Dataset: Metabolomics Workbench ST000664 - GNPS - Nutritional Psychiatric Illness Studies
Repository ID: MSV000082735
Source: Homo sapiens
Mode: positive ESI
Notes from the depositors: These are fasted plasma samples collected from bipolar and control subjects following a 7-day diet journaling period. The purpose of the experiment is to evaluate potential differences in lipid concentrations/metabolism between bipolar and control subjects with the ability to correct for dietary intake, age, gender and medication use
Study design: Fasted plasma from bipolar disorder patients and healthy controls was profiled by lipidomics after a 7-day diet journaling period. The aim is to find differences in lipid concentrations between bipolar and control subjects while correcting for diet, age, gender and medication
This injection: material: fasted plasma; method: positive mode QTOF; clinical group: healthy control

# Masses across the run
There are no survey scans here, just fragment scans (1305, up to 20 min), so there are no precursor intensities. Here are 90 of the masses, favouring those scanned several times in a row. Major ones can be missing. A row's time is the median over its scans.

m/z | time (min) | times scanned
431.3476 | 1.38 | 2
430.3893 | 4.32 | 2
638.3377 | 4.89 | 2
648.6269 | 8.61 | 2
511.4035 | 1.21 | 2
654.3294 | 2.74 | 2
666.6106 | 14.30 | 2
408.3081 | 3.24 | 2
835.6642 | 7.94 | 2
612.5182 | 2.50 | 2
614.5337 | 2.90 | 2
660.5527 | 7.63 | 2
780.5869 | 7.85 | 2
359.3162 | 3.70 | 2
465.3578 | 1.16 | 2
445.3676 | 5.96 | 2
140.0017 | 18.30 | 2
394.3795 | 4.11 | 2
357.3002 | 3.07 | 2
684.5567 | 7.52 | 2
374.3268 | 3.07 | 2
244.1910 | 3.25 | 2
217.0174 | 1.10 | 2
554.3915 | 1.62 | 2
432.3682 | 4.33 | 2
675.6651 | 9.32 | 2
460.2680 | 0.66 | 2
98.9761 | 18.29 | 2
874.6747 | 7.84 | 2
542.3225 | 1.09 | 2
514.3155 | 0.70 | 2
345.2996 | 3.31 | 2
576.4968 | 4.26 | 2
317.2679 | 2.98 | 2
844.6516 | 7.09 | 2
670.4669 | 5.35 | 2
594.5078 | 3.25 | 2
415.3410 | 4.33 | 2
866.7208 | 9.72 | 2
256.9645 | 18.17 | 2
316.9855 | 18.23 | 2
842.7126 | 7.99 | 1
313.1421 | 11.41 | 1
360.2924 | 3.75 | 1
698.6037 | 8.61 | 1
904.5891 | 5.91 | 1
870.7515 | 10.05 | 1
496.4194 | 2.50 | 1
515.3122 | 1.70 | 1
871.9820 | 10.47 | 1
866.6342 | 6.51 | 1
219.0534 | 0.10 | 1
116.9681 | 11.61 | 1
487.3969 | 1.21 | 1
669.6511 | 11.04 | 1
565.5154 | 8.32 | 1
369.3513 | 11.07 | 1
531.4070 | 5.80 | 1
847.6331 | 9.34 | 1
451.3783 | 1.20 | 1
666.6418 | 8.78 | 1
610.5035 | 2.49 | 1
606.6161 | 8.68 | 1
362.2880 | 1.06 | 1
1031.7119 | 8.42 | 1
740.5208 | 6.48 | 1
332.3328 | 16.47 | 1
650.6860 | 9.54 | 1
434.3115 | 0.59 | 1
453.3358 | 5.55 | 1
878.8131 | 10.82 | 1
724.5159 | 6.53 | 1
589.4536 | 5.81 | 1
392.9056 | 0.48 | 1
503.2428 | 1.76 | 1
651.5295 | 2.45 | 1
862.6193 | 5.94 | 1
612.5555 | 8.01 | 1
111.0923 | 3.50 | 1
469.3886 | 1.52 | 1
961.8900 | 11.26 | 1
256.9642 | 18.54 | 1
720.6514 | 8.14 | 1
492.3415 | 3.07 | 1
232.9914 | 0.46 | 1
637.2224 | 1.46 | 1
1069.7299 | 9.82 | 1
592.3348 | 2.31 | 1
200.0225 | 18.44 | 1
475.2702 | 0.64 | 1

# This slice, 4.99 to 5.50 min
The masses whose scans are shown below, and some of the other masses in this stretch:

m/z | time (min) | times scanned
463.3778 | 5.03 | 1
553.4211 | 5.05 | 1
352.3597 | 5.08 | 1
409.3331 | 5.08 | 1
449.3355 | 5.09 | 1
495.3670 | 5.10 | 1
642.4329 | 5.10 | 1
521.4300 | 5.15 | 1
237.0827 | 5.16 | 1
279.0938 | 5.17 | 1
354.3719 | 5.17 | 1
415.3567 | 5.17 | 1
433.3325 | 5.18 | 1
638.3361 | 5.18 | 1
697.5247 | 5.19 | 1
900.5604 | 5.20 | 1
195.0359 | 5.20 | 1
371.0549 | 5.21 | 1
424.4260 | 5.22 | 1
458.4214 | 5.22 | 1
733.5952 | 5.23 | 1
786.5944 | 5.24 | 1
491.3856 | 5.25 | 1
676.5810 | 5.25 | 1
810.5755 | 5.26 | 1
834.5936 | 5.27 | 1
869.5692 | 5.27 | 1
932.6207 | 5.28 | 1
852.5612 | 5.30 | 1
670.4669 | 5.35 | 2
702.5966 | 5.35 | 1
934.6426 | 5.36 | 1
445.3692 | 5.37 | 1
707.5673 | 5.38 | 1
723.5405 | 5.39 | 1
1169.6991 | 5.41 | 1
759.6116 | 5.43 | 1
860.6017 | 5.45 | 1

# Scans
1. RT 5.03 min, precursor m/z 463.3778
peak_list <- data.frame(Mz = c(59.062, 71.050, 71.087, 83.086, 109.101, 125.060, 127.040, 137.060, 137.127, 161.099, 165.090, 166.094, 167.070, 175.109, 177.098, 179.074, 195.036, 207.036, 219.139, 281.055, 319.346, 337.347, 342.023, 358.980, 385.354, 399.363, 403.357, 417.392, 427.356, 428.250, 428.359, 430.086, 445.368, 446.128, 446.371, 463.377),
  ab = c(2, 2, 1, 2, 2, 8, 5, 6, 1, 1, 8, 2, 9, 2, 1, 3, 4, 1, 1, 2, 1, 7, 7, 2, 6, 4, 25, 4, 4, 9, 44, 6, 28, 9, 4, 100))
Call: Tentative composition C29H51O4+. Confidence 0.80.
Structure candidates for C29H50O4 [M+H]+, most likely first:
- CC(C)C(C)C(C)CC(C)(O)C1=CCC2C3CC(O)C4(O)CC(O)CCC4(C)C3CCC12C (0.16)
- CC(CC(C)C(C)C(C)(C)O)C1=CCC2C3CC(O)C4(O)CC(O)CCC4(C)C3CCC12C (0.09)
- CC(C)CCCC(C)C1CCC2C3CCC4(O)CC(O)C(CC(=O)O)CC4(C)C3CCC12C (0.04)
- something else (0.71)
Peak formulas, by exact mass:
- 125.060: C7H9O2+
- 127.040: C6H7O3+
- 137.060: C8H9O2+
- 165.090: C10H13O2+
- 167.070: C9H11O3+
- 337.347: C23H45O+
- 399.363: C28H47O+ (loss of CH2O2 + H2O)
- 403.357: C27H47O2+ (loss of C2H4O2)
- 427.356: C29H47O2+ (loss of 2 H2O)
- 445.368: C29H49O3+ (loss of H2O)
- 463.377: C29H51O4+ precursor

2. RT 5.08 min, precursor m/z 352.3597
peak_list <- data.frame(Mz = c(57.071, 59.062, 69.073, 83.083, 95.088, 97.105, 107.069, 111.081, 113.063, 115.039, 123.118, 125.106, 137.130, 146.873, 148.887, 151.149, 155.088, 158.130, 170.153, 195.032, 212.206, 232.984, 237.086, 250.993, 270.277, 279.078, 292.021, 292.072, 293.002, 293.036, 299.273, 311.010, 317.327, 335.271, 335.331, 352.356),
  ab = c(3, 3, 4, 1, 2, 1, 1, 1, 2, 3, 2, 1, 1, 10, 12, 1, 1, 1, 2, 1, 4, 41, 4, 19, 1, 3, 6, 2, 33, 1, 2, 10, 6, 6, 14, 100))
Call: By mass alone: 115.039 C5H7O3+, 57.071 C4H9+.

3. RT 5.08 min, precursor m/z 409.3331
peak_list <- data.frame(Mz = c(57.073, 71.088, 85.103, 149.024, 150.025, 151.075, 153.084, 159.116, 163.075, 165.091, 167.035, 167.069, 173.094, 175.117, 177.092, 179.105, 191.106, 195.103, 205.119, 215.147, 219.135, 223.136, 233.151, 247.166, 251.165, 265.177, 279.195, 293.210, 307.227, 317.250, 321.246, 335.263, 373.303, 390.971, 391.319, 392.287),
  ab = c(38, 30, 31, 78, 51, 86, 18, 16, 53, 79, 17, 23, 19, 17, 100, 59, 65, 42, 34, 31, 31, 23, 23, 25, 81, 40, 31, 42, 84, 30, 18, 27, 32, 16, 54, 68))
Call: Not annotated.

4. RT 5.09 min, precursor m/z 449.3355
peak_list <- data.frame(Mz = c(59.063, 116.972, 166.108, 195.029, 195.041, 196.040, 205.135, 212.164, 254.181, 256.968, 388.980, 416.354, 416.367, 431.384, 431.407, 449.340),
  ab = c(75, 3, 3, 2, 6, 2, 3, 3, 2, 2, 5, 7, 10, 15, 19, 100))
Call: Tentative composition C29H46NaO2+. Another ion of the same compound would help confirm this.

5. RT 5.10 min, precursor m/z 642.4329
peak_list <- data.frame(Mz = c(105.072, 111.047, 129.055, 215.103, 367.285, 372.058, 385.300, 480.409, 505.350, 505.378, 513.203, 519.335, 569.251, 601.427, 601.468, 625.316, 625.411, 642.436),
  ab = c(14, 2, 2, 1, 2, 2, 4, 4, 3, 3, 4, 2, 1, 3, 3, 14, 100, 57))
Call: Tentative composition C38H60NO7+. Confidence 0.51.
Structure candidates for C38H56O7 [M+NH4]+, most likely first:
- CCCCCCCCCCCCCCCC(=O)OCC(O)C1OC(c2ccc(C)cc2)OC2COC(c3ccc(C)cc3)OC21 (in silico) (0.10)
- something else (0.90)
Peak formulas, by exact mass:
- 480.409: C29H54NO4+
- 625.411: C38H57O7+ (loss of NH3)
- 642.436: C38H60NO7+ precursor

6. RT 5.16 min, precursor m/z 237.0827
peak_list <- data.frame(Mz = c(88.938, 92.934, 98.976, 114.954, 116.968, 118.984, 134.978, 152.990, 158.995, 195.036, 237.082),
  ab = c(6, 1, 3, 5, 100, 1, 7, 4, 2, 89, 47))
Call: Likely inorganic or metal-containing ion. Confidence 0.93.

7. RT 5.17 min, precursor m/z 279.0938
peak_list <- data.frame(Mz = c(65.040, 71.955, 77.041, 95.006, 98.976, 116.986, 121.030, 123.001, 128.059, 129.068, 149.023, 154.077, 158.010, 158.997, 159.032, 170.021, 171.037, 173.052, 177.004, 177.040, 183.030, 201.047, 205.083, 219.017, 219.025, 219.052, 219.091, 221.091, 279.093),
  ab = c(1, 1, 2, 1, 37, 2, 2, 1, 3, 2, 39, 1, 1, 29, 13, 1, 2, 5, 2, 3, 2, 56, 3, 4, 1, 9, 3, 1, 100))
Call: Triphenylphosphine oxide, O=P(c1ccccc1)(c1ccccc1)c1ccccc1 or a close isomer (C18H15OP, [M+H]+).

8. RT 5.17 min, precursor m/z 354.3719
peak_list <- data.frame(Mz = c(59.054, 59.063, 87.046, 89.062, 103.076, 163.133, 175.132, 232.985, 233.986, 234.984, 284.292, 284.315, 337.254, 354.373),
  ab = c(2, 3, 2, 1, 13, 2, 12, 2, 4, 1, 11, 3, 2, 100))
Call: By mass alone: 103.076 C5H11O2+.

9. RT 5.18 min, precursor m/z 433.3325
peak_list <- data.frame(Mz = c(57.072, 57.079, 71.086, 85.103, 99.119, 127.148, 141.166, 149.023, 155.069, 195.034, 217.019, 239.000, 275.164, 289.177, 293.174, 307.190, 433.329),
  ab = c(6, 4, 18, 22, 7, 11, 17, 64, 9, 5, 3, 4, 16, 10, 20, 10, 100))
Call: Ion C27H45O4+, likely [M+H]+ of C27H44O4; structure open. Confidence 0.99. Likely class: Benzene and substituted derivatives.
Peak formulas, by exact mass:
- 71.086: C5H11+
- 127.148: C9H19+
- 149.023: C8H5O3+
- 155.069: C8H11O3+
- 275.164: C17H23O3+
- 293.174: C17H25O4+
- 307.190: C18H27O4+
- 433.329: C27H45O4+ precursor

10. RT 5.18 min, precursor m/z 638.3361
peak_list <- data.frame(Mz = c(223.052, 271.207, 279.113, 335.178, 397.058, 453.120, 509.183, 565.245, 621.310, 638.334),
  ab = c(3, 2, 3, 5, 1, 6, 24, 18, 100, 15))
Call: Tentative composition C33H54NO7P2+. Confidence 0.59.
Structure candidates for C33H50O7P2 [M+NH4]+, most likely first:
- CC(C)(C)c1ccc(OP2OCC3(CO2)COP(=O)(Oc2ccc(C(C)(C)C)cc2C(C)(C)C)OC3)c(C(C)(C)C)c1 (0.39)
- something else (0.61)
Peak formulas, by exact mass:
- 453.120: C21H27O7P2+
- 509.183: C25H35O7P2+
- 565.245: C29H43O7P2+ (loss of C4H11N)
- 621.310: C33H51O7P2+ (loss of NH3)
- 638.334: C33H54NO7P2+ precursor

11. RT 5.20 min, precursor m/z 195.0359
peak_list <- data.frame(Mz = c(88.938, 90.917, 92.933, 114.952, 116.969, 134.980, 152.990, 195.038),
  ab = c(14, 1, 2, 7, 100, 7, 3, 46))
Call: Likely inorganic or metal-containing ion. Confidence 0.80.

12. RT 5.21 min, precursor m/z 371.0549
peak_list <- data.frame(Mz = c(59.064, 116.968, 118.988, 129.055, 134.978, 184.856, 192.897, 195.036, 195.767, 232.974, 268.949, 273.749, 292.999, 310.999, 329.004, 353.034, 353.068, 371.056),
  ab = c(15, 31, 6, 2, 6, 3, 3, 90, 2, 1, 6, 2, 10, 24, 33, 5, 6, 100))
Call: Likely metal adduct ion. This scan alone may not settle the call. Confidence 0.69.

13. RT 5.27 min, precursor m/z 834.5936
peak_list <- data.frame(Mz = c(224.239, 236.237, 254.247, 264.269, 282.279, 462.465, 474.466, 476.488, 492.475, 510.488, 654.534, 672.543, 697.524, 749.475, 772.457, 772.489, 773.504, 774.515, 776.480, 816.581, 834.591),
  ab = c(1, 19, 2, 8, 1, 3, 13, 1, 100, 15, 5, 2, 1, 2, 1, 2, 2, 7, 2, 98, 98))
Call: A weak lead: Hex2Cer 32:1;O2, C44H83NO13, [M+H]+. Confidence 0.57.
Peak formulas, by exact mass:
- 236.237: C16H30N+
- 264.269: C18H34N+
- 474.466: C32H60NO+
- 492.475: C32H62NO2+
- 510.488: C32H64NO3+
- 654.534: C38H72NO7+
- 816.581: C44H82NO12+ (loss of H2O)
- 834.591: C44H84NO13+ precursor

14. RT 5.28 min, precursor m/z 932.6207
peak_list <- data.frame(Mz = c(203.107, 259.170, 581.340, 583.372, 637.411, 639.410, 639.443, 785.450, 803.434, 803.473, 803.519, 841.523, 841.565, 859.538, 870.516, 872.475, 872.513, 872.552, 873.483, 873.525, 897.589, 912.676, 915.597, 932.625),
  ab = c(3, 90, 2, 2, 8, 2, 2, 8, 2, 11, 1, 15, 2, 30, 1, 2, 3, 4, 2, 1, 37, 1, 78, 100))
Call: Neutral losses: NH3 to 915.597, H2O + NH3 to 897.589.

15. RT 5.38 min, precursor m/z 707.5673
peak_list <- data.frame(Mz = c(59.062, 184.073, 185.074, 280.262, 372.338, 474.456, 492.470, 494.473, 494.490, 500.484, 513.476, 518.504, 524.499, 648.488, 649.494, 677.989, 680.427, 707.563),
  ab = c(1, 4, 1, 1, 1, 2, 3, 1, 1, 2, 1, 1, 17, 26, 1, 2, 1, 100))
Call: Ranked ion formulas (unconfirmed): C38H80N2O7P+ 0.21.

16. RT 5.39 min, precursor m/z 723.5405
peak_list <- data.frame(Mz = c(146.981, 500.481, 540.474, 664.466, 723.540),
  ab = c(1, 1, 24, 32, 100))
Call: A weak lead: SM 34:2;O2, C39H77N2O6P, [M+Na]+. Confidence 0.55.
Peak formulas, by exact mass:
- 540.474: C34H63NNaO2+
- 664.466: C36H68NNaO6P+ (loss of C3H9N)
- 723.540: C39H77N2NaO6P+ precursor

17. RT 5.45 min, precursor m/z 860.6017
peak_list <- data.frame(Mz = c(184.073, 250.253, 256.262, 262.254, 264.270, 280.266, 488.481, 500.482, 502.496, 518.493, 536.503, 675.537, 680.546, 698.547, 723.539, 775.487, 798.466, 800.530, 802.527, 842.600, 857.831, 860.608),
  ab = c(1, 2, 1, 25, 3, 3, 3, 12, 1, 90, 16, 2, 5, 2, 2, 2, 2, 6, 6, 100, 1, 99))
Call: A weak lead: Hex2Cer 34:2;O2, C46H85NO13, [M+H]+. Confidence 0.82.
Peak formulas, by exact mass:
- 262.254: C18H32N+
- 500.482: C34H62NO+
- 518.493: C34H64NO2+
- 536.503: C34H66NO3+
- 680.546: C40H74NO7+
- 802.527: C42H76NO13+ (loss of C4H10)
- 842.600: C46H84NO12+ (loss of H2O)
- 860.608: C46H86NO13+ precursor

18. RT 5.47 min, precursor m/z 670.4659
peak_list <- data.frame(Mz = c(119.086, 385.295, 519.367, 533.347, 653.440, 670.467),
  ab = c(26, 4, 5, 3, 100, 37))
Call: Ion C40H64NO7+, likely [M+NH4]+ of C40H60O7; structure open. Confidence 0.79.
Peak formulas, by exact mass:
- 119.086: C9H11+
- 519.367: C31H51O6+
- 653.440: C40H61O7+ (loss of NH3)
- 670.467: C40H64NO7+ precursor

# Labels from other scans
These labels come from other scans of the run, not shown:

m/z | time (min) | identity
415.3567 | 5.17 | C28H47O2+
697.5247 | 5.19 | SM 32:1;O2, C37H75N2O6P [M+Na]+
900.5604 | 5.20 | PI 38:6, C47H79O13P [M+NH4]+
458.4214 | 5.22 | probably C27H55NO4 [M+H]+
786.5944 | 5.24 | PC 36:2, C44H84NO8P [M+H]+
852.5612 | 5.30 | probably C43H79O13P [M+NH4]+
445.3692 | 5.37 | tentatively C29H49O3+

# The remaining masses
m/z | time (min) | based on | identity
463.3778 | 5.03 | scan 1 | tentatively C29H51O4+
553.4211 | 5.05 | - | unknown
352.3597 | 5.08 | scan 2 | unknown
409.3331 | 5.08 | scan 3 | unknown
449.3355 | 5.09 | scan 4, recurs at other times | tentatively C29H46NaO2+ (perhaps background, or a peak's tail)
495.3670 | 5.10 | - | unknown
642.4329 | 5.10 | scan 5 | tentatively C38H60NO7+
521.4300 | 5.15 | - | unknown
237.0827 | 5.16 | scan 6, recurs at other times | probably an inorganic or metal-containing ion (perhaps background, or a peak's tail)
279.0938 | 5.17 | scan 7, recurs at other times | likely Triphenylphosphine oxide or an isomer, C18H15OP [M+H]+, usually a lab contaminant (perhaps background, or a peak's tail)
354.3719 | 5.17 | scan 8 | unknown
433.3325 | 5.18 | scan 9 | probably C27H44O4 [M+H]+
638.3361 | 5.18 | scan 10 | tentatively C33H54NO7P2+
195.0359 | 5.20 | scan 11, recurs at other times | probably an inorganic or metal-containing ion (perhaps background, or a peak's tail)
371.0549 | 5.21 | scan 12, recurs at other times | probably a metal adduct ion (perhaps background, or a peak's tail)
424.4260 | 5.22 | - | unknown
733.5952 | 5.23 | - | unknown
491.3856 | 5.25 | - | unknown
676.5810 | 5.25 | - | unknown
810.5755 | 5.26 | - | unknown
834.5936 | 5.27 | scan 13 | tentatively Hex2Cer 32:1;O2, C44H83NO13 [M+H]+
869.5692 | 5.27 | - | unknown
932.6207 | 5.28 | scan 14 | unknown
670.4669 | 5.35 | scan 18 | probably C40H60O7 [M+NH4]+
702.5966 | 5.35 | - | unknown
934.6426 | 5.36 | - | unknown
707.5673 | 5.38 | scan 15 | unknown
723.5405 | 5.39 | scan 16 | tentatively SM 34:2;O2, C39H77N2O6P [M+Na]+
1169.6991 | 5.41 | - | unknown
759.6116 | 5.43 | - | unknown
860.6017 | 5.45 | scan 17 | tentatively Hex2Cer 34:2;O2, C46H85NO13 [M+H]+